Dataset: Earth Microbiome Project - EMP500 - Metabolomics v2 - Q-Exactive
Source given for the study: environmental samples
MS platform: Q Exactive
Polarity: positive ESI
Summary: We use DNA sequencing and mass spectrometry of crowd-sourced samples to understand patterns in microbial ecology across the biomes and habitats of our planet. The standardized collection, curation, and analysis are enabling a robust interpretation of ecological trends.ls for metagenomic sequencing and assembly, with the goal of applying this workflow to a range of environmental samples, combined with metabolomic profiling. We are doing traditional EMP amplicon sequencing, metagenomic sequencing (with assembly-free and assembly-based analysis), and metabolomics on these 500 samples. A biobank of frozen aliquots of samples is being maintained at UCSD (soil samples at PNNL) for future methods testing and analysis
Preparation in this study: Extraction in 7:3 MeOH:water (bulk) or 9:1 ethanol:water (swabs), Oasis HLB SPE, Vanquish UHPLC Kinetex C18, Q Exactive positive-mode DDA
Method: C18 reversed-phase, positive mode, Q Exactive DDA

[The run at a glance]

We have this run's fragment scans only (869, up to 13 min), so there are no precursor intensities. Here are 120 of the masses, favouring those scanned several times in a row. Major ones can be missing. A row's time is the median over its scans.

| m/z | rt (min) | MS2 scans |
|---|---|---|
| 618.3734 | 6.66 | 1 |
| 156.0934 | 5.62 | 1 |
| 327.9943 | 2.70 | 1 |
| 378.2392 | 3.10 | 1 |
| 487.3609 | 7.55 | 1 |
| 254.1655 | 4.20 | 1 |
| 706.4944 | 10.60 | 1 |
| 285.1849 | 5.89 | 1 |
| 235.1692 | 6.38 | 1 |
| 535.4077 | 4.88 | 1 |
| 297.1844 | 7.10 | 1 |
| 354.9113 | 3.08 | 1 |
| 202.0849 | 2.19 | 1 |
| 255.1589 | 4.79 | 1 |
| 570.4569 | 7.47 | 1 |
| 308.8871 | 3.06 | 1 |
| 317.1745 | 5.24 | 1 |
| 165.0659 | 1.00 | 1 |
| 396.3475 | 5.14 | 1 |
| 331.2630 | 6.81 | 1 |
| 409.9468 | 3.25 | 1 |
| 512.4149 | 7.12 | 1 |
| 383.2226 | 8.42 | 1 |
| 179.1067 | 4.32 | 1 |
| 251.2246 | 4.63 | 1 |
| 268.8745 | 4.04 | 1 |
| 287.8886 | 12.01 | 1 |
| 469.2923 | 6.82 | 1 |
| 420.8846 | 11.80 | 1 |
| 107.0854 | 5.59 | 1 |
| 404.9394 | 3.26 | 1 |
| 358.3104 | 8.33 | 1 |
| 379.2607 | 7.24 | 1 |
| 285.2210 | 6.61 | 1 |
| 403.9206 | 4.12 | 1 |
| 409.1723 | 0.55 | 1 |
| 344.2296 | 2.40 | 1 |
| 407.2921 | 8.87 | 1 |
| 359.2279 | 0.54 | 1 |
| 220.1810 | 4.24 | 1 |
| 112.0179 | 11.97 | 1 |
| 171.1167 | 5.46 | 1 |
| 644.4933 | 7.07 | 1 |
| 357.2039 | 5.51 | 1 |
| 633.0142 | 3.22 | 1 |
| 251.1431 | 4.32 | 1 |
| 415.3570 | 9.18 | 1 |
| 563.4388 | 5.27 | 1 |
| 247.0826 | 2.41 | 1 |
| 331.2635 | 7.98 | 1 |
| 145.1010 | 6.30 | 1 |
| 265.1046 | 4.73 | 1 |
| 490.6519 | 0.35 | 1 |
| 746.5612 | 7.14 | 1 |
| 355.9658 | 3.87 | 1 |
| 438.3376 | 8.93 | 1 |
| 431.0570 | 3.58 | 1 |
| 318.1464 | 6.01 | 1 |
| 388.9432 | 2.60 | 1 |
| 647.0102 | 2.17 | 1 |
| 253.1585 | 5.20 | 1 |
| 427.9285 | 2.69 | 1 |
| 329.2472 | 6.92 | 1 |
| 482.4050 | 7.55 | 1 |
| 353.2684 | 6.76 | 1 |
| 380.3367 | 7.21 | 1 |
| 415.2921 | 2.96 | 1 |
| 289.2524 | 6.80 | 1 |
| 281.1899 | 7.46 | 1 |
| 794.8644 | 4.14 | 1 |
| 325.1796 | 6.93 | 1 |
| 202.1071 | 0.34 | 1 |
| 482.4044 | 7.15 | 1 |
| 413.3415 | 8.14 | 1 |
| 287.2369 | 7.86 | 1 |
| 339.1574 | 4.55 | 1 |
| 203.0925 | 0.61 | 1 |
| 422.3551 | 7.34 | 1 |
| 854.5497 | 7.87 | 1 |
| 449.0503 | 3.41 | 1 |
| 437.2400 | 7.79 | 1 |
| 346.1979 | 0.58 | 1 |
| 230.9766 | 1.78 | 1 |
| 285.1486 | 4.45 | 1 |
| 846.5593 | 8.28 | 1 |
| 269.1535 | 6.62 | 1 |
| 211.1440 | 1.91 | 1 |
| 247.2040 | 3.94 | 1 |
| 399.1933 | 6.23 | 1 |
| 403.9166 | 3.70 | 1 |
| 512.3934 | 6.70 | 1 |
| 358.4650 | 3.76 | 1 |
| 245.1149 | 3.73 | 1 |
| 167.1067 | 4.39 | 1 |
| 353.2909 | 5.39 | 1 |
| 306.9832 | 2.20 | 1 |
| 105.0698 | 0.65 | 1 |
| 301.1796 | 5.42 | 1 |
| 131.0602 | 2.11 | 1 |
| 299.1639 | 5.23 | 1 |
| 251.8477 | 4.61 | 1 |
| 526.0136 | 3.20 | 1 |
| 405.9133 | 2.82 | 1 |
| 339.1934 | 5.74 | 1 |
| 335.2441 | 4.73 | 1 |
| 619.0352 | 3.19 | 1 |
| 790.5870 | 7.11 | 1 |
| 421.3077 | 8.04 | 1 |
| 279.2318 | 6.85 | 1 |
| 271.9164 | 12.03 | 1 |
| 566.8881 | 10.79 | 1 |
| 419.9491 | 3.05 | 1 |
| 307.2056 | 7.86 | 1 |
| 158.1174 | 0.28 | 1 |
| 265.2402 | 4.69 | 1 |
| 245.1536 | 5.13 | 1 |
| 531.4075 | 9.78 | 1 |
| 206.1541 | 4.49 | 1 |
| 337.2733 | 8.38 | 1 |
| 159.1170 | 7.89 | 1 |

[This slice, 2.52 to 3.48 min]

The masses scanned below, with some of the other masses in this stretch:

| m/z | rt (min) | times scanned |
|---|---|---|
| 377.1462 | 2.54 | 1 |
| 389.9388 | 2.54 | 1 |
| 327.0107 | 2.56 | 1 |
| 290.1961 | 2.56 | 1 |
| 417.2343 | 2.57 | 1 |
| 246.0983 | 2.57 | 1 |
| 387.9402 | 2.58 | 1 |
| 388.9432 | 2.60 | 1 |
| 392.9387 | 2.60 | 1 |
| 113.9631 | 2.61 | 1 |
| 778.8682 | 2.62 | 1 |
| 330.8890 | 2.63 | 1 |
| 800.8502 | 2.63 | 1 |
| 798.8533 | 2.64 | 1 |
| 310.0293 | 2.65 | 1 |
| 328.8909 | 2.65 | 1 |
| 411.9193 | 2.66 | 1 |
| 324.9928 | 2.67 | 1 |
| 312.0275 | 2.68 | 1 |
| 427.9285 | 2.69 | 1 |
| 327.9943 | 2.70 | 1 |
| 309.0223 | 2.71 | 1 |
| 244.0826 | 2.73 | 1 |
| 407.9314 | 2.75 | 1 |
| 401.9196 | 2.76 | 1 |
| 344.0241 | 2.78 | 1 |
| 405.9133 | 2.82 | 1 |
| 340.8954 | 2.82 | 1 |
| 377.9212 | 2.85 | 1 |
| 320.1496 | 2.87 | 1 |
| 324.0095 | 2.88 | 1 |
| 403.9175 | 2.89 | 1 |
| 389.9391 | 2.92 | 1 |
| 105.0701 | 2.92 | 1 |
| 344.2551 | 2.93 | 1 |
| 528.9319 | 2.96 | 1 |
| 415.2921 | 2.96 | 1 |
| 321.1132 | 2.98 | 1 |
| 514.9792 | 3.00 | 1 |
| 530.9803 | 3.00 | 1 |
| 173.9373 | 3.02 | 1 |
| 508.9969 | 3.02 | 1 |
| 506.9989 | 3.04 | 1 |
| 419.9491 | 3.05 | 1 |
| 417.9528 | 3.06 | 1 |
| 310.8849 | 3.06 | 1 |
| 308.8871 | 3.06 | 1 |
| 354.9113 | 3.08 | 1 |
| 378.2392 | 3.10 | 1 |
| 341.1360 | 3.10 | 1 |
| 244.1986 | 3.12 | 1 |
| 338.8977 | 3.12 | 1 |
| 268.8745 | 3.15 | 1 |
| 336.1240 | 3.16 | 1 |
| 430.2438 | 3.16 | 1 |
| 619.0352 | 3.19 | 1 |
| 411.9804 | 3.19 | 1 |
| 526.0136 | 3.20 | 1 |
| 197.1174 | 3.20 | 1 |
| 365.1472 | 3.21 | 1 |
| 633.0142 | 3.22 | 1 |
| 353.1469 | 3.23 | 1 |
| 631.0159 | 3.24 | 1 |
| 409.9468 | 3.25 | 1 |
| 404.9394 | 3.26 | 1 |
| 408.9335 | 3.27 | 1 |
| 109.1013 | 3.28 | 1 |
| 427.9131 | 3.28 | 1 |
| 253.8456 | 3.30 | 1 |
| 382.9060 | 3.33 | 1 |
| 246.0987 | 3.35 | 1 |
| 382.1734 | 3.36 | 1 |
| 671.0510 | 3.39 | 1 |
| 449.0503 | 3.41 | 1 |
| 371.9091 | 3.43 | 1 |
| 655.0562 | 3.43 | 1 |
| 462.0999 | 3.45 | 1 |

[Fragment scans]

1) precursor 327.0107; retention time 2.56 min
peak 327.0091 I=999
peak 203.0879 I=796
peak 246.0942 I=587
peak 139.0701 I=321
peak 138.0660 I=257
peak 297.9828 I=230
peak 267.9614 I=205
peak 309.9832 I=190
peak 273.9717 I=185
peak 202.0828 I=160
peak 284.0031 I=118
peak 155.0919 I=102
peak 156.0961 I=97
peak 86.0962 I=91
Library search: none. No confident formula. Neutral losses: NH3 to 309.9832. Fragments with one fitting formula: 86.0962 C5H12N+.

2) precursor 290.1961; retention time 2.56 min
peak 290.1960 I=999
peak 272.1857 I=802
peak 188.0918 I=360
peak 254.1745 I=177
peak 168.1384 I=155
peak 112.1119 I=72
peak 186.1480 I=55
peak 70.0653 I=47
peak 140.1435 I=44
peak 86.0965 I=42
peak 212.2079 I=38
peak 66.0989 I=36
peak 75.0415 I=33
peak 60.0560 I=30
Ion C14H28NO5+, likely [M+H]+ of C14H27NO5; structure open. (p = 0.74).
Peak formulas, by exact mass:
m/z 290.1960 precursor
m/z 272.1857 C14H26NO4+ (loss of H2O)
m/z 254.1745 C14H24NO3+ (loss of 2 H2O)
m/z 188.0918 C8H14NO4+
m/z 186.1480 C10H20NO2+
m/z 168.1384 C10H18NO+
m/z 140.1435 C9H18N+
m/z 112.1119 C7H14N+
m/z 86.0965 C5H12N+
m/z 70.0653 C4H8N+

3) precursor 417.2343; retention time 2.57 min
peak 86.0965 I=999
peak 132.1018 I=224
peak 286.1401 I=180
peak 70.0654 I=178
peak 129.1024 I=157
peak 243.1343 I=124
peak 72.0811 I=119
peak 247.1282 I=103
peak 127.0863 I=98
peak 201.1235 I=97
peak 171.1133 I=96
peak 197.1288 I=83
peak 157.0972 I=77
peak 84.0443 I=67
Ion C18H33N4O7+, likely [M+H]+ of C18H32N4O7; structure open. This scan alone may not settle the call. (p = 0.92).
Peak formulas, by exact mass:
m/z 286.1401 C12H20N3O5+
m/z 247.1282 C10H19N2O5+
m/z 243.1343 C11H19N2O4+
m/z 201.1235 C9H17N2O3+
m/z 197.1288 C10H17N2O2+
m/z 171.1133 C8H15N2O2+
m/z 157.0972 C7H13N2O2+
m/z 132.1018 C6H14NO2+
m/z 129.1024 C6H13N2O+
m/z 127.0863 C6H11N2O+
m/z 86.0965 C5H12N+
m/z 84.0443 C4H6NO+
m/z 72.0811 C4H10N+
m/z 70.0654 C4H8N+

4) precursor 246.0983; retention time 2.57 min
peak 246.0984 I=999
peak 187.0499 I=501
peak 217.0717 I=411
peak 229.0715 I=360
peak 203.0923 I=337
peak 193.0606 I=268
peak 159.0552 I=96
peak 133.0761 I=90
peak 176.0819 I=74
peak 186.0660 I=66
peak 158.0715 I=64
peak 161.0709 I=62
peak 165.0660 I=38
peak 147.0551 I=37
[M+H]+ of C11H11N5O2; best candidate, uncertain: N=C1NC(=O)C(=C2CCNC(=O)c3[nH]ccc32)N1. (p = 0.59).
Peak formulas, by exact mass:
m/z 246.0984 precursor
m/z 229.0715 C11H9N4O2+ (loss of NH3)
m/z 217.0717 C10H9N4O2+ (loss of CH3N)
m/z 203.0923 C10H11N4O+ (loss of HNCO)
m/z 187.0499 C10H7N2O2+ (loss of CH5N3)
m/z 186.0660 C10H8N3O+ (loss of CH4N2O)
m/z 176.0819 C9H10N3O+ (loss of C2H2N2O)
m/z 165.0660 C8H9N2O2+ (loss of C3H3N3)
m/z 161.0709 C9H9N2O+ (loss of C2H3N3O)
m/z 159.0552 C9H7N2O+ (loss of C2H5N3O)
m/z 158.0715 C9H8N3+ (loss of C2H4N2O2)
m/z 147.0551 C8H7N2O+ (loss of C3H5N3O)
m/z 133.0761 C8H9N2+
Ranked candidates for C11H11N5O2 [M+H]+:
0.59 N=C1NC(=O)C(=C2CCNC(=O)c3[nH]ccc32)N1
0.06 NC1=NC(=C2CNC(=O)c3[nH]ccc3C2)C(=O)N1
0.35 something else

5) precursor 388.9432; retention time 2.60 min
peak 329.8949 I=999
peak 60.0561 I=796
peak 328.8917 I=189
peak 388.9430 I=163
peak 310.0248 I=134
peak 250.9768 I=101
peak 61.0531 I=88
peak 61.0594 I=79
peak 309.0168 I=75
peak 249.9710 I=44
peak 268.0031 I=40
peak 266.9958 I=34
Composition C11H12Br2N5O+; not identified further. What was isolated is the M+1 isotope of that ion.

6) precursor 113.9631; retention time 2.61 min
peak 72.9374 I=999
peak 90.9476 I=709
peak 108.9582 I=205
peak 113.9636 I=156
Probably not a sample metabolite as such: iron adduct ion, FeC2H4NO+. (p = 0.97)

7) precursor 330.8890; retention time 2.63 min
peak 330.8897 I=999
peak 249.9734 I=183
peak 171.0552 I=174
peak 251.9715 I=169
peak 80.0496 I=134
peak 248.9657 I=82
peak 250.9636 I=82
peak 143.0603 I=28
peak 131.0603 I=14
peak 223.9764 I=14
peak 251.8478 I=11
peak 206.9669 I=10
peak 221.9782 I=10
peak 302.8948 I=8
Reads as inorganic or metal-containing ion. (p = 0.80)

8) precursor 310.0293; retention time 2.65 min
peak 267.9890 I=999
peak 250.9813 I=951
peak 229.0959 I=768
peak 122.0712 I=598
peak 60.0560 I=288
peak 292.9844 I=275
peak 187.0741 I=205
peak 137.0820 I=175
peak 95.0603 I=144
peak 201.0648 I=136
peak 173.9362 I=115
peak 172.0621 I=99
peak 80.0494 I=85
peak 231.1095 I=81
Tentative composition C11H13BrN5O+. This ion alone may not settle the call. (p = 0.56).
Peak formulas, by exact mass:
m/z 250.9813 C10H8BrN2O+ (loss of CH5N3)
m/z 187.0741 C10H9N3O+•
m/z 172.0621 C8H6N5+
m/z 137.0820 C6H9N4+
m/z 122.0712 C6H8N3+
m/z 95.0603 C5H7N2+
m/z 80.0494 C5H6N+

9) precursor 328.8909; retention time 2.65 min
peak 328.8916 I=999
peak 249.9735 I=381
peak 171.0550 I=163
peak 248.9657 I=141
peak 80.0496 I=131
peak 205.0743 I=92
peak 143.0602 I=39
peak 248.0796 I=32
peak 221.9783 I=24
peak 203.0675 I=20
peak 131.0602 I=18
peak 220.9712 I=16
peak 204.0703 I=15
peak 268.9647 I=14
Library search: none. No confident formula. Fragments with one fitting formula: 80.0496 C5H6N+.

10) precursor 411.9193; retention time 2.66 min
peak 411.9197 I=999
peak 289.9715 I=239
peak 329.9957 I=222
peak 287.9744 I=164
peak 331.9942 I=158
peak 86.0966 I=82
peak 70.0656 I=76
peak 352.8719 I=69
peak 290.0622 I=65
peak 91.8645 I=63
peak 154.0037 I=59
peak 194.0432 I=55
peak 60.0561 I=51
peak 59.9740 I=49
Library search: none. No confident formula. Fragments with one fitting formula: 86.0966 C5H12N+, 70.0656 C4H8N+.

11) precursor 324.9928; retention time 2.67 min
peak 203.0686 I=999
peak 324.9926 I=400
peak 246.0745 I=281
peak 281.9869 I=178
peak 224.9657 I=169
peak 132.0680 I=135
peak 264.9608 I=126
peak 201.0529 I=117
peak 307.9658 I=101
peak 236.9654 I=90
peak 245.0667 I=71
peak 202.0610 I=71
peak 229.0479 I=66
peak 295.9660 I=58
Ion C11H10BrN4O3+, likely [M+H]+ of C11H9BrN4O3; structure open. (p = 0.99).
Peak formulas, by exact mass:
m/z 324.9926 precursor
m/z 307.9658 C11H7BrN3O3+ (loss of NH3)
m/z 295.9660 C10H7BrN3O3+ (loss of CH3N)
m/z 281.9869 C10H9BrN3O2+ (loss of HNCO)
m/z 264.9608 C10H6BrN2O2+ (loss of CH4N2O)
m/z 246.0745 C11H10N4O3+•
m/z 245.0667 C11H9N4O3+ (loss of HBr)
m/z 236.9654 C9H6BrN2O+ (loss of C2H4N2O2)
m/z 224.9657 C8H6BrN2O+
m/z 203.0686 C10H9N3O2+•
m/z 202.0610 C10H8N3O2+
m/z 201.0529 C10H7N3O2+•
m/z 132.0680 C8H8N2+•
Ranked candidates for C11H9BrN4O3 [M+H]+:
0.11 O=C1NC(=O)C(=C2CCNC(=O)c3[nH]cc(Br)c32)N1
0.05 O=C1N=C(C2CCNC(=O)c3[nH]c(Br)cc32)C(=O)N1 (in silico)
0.84 something else

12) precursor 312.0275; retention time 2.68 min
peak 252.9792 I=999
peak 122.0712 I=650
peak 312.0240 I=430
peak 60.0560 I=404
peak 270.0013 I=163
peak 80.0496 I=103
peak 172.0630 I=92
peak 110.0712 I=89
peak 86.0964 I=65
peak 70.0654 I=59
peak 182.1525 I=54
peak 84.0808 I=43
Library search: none. No confident formula. Fragments with one fitting formula: 122.0712 C6H8N3+, 110.0712 C5H8N3+, 86.0964 C5H12N+, 80.0496 C5H6N+, 70.0654 C4H8N+.

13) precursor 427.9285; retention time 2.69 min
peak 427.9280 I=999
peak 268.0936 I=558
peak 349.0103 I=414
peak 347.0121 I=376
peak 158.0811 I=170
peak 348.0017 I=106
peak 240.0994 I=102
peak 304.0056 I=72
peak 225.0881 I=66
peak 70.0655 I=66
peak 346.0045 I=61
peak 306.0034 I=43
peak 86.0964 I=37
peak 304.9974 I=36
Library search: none. No confident formula. Fragments with one fitting formula: 158.0811 C7H12NO3+, 86.0964 C5H12N+, 70.0655 C4H8N+.

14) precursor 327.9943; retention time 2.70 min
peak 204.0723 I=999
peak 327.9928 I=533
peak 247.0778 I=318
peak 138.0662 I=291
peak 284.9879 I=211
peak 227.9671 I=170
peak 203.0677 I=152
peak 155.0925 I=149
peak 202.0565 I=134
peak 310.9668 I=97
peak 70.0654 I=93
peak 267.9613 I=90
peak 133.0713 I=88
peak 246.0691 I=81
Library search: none. No confident formula. Neutral losses: HNCO to 284.9879. Fragments with one fitting formula: 70.0654 C4H8N+.

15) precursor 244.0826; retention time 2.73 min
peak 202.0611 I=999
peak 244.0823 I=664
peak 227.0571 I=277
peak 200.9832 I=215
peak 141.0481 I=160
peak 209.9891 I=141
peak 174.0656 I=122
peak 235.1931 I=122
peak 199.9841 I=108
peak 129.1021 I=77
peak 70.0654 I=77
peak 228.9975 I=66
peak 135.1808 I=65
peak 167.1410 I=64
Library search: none. Tentative formulas, best first: C11H10N5O2+ 0.26. Neutral losses: NH3 to 227.0571. Fragments with one fitting formula: 129.1021 C6H13N2O+, 70.0654 C4H8N+.

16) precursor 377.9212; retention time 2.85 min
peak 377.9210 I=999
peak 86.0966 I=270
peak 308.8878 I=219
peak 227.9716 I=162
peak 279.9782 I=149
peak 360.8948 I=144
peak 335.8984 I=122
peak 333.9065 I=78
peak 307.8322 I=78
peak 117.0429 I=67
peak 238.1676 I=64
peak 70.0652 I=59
Reads as inorganic or metal-containing ion. (p = 0.65)

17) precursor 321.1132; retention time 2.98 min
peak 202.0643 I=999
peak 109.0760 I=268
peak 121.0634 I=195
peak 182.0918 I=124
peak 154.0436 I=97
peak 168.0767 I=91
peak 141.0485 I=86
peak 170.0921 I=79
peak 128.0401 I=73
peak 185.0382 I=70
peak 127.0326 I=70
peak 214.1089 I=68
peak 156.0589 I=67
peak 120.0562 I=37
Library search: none. No confident formula. Fragments with one fitting formula: 168.0767 C7H10N3O2+, 109.0760 C6H9N2+.

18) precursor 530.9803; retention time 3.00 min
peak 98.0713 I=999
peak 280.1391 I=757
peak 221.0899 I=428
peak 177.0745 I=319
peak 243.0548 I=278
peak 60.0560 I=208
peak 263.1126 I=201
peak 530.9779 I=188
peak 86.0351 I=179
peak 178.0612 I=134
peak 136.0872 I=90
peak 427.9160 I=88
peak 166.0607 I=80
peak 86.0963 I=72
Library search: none. No confident formula. Fragments with one fitting formula: 166.0607 C7H8N3O2+, 136.0872 C7H10N3+, 98.0713 C4H8N3+, 86.0963 C5H12N+.

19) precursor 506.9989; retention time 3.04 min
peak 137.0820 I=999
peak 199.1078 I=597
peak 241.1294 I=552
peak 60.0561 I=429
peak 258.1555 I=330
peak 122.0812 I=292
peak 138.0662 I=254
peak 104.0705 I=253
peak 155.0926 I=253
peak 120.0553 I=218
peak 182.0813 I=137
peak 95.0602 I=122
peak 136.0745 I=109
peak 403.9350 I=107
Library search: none. No confident formula. Fragments with one fitting formula: 155.0926 C6H11N4O+, 138.0662 C6H8N3O+, 137.0820 C6H9N4+, 122.0812 C4H12NO3+, 120.0553 C6H6N3+, 104.0705 C4H10NO2+, 95.0602 C5H7N2+.

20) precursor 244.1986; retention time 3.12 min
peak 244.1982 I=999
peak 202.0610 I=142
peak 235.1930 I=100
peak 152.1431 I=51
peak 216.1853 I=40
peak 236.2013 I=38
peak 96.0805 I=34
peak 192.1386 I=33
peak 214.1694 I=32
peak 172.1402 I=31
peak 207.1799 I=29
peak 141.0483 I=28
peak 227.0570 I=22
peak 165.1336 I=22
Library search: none. No confident formula.

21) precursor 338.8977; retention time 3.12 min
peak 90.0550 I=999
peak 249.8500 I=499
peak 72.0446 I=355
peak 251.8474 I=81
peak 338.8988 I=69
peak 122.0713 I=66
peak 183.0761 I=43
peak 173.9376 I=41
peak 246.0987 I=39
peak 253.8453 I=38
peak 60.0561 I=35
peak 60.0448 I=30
Tentative composition C8H9Br2N2O3+. (p = 0.60).
Peak formulas, by exact mass:
m/z 338.8988 precursor
m/z 249.8500 C5H2Br2NO+ (loss of C3H7NO2)
m/z 90.0550 C3H8NO2+
m/z 72.0446 C3H6NO+

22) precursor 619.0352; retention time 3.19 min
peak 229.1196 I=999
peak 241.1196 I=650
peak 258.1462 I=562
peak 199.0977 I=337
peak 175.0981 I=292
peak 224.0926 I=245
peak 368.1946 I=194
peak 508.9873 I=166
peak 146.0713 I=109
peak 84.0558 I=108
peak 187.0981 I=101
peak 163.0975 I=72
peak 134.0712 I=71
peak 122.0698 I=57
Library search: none. No confident formula. Fragments with one fitting formula: 163.0975 C8H11N4+, 146.0713 C8H8N3+, 134.0712 C7H8N3+, 84.0558 C3H6N3+.

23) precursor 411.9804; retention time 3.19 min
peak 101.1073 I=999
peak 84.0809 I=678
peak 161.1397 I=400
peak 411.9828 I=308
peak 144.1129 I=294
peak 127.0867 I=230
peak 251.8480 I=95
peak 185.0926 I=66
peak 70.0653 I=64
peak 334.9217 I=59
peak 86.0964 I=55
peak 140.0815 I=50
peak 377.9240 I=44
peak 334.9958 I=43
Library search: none. No confident formula. Fragments with one fitting formula: 161.1397 C6H17N4O+, 144.1129 C6H14N3O+, 140.0815 C6H10N3O+, 127.0867 C6H11N2O+, 101.1073 C5H13N2+, 86.0964 C5H12N+, 84.0809 C5H10N+, 70.0653 C4H8N+.

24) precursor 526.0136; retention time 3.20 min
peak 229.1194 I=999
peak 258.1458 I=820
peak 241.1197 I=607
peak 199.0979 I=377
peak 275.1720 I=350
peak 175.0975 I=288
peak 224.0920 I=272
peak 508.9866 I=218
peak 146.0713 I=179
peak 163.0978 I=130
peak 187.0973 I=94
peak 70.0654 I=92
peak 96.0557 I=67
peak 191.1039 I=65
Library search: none. No confident formula. Neutral losses: NH3 to 508.9866. Fragments with one fitting formula: 163.0978 C8H11N4+, 146.0713 C8H8N3+, 96.0557 C4H6N3+, 70.0654 C4H8N+.

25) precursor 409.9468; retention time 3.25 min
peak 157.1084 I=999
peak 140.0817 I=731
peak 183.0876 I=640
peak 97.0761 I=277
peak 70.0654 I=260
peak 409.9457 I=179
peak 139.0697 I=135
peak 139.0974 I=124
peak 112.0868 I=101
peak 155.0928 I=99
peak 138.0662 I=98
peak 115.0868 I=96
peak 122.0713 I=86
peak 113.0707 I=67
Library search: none. No confident formula. Fragments with one fitting formula: 157.1084 C6H13N4O+, 155.0928 C6H11N4O+, 140.0817 C6H10N3O+, 139.0974 C6H11N4+, 138.0662 C6H8N3O+, 122.0713 C6H8N3+, 115.0868 C5H11N2O+, 113.0707 C5H9N2O+, 112.0868 C5H10N3+, 97.0761 C5H9N2+, 70.0654 C4H8N+.

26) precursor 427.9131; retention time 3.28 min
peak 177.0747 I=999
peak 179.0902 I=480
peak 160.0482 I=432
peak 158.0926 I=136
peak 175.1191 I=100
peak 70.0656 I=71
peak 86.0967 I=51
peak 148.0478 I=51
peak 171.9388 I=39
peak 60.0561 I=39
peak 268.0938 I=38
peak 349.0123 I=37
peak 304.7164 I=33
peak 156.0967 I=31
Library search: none. No confident formula. Fragments with one fitting formula: 158.0926 C6H12N3O2+, 86.0967 C5H12N+, 70.0656 C4H8N+.

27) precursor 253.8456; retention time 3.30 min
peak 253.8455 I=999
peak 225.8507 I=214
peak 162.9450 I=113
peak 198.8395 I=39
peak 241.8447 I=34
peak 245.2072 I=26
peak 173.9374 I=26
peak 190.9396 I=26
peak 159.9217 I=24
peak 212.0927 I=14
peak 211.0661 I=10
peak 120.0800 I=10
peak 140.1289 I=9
Reads as inorganic or metal-containing ion. (p = 0.80)

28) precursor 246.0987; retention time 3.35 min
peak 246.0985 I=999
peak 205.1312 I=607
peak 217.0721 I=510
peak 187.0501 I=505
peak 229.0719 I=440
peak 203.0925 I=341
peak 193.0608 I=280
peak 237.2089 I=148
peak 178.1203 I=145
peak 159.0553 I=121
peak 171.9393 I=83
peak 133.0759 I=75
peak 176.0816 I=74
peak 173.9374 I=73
Composition C11H12N5O2+; not identified further. (p = 1.00).
Peak formulas, by exact mass:
m/z 246.0985 precursor
m/z 229.0719 C11H9N4O2+ (loss of NH3)
m/z 217.0721 C10H9N4O2+ (loss of CH3N)
m/z 203.0925 C10H11N4O+ (loss of HNCO)
m/z 187.0501 C10H7N2O2+ (loss of CH5N3)
m/z 176.0816 C9H10N3O+ (loss of C2H2N2O)
m/z 159.0553 C9H7N2O+ (loss of C2H5N3O)
m/z 133.0759 C8H9N2+

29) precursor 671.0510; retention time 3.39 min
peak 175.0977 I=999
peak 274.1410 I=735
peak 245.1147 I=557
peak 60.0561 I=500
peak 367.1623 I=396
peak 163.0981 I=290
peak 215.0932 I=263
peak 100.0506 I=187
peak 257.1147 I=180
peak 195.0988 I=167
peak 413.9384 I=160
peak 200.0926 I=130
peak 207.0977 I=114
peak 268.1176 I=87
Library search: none. No confident formula. Fragments with one fitting formula: 163.0981 C8H11N4+, 100.0506 C3H6N3O+.

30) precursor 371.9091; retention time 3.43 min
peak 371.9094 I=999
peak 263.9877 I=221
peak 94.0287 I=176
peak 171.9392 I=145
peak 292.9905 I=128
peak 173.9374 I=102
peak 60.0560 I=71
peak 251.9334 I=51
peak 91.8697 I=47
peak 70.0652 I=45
[M+H]+ of C10H7Br2N5O; best candidate, uncertain: Latonduine A, N=c1nc2c(c[nH]1)-c1c([nH]c(Br)c1Br)C(=O)NC2. (p = 0.60).
Peak formulas, by exact mass:
m/z 371.9094 precursor
m/z 292.9905 C10H8BrN5O+•
m/z 263.9877 C9H7BrN5+
m/z 171.9392 C5H3BrNO+
m/z 94.0287 C5H4NO+
Ranked candidates for C10H7Br2N5O [M+H]+:
0.60 Latonduine A, N=c1nc2c(c[nH]1)-c1c([nH]c(Br)c1Br)C(=O)NC2
0.40 something else

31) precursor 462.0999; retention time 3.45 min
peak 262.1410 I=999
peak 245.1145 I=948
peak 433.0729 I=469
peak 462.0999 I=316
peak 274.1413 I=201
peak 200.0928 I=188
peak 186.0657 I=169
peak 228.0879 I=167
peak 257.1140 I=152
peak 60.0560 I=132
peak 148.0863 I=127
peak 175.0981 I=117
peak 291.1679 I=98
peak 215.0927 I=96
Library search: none. No confident formula.

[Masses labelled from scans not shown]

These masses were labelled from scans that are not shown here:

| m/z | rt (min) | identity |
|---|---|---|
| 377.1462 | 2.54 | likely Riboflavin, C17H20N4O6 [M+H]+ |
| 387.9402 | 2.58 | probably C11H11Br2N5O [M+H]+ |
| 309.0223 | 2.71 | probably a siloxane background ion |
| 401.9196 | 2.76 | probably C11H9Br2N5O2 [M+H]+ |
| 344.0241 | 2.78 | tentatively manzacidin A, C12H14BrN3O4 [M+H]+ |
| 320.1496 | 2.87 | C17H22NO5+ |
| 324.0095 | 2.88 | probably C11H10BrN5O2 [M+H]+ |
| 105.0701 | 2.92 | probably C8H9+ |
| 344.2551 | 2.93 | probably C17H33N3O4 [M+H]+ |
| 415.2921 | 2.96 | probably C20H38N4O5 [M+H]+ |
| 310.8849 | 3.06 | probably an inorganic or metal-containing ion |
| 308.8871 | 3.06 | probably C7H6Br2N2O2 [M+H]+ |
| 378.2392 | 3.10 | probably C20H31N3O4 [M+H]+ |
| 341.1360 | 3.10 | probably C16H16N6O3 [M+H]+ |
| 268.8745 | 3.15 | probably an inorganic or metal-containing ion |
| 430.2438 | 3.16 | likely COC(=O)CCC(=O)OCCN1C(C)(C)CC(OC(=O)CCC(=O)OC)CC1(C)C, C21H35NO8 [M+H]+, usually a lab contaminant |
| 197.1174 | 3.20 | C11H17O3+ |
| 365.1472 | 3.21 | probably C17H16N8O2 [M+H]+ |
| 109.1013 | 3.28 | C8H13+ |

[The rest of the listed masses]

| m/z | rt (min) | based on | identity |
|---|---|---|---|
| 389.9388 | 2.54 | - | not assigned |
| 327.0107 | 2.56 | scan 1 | not assigned |
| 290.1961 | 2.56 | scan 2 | probably C14H27NO5 [M+H]+ |
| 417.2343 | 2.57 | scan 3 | probably C18H32N4O7 [M+H]+ |
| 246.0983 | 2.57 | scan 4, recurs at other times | tentatively N=C1NC(=O)C(=C2CCNC(=O)c3[nH]ccc32)N1, C11H11N5O2 [M+H]+ (perhaps background, or a peak's tail) |
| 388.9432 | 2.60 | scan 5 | perhaps an isotope peak of C11H12Br2N5O+ |
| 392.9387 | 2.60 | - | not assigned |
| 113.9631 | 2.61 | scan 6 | probably an iron adduct ion |
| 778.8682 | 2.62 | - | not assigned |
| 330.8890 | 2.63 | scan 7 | probably an inorganic or metal-containing ion |
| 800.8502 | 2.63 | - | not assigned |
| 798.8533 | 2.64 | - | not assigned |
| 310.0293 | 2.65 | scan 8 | tentatively C11H13BrN5O+ |
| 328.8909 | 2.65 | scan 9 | not assigned |
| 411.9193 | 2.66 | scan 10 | not assigned |
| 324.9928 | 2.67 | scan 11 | probably C11H9BrN4O3 [M+H]+ |
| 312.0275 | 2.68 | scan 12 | not assigned |
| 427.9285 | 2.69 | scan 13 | not assigned |
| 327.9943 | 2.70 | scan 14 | not assigned |
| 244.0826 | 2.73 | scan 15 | not assigned |
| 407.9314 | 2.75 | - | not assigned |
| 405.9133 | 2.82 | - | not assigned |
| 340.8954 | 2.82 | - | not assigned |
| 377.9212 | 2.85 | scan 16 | probably an inorganic or metal-containing ion |
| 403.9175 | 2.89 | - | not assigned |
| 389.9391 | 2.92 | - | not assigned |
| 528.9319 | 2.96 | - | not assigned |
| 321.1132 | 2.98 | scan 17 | not assigned |
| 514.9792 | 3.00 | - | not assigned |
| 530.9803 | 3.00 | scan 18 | not assigned |
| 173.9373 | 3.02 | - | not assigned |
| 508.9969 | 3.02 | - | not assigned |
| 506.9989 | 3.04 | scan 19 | not assigned |
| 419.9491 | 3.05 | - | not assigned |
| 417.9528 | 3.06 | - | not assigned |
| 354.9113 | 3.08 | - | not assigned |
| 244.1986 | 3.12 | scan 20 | not assigned |
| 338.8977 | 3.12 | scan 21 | tentatively C8H9Br2N2O3+ |
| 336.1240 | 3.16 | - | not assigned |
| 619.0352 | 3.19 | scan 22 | not assigned |
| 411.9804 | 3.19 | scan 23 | not assigned |
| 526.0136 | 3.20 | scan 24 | not assigned |
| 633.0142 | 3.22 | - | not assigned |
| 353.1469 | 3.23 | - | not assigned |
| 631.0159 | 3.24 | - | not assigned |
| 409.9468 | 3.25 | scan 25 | not assigned |
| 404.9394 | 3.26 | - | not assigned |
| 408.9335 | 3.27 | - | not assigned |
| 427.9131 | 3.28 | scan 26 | not assigned |
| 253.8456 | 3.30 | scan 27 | probably an inorganic or metal-containing ion |
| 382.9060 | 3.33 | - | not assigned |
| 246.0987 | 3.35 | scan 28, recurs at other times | C11H12N5O2+ (perhaps background, or a peak's tail) |
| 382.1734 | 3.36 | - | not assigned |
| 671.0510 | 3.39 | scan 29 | not assigned |
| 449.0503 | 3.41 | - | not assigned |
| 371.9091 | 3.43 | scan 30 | tentatively Latonduine A, C10H7Br2N5O [M+H]+ |
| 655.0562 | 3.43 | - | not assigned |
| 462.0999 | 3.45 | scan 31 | not assigned |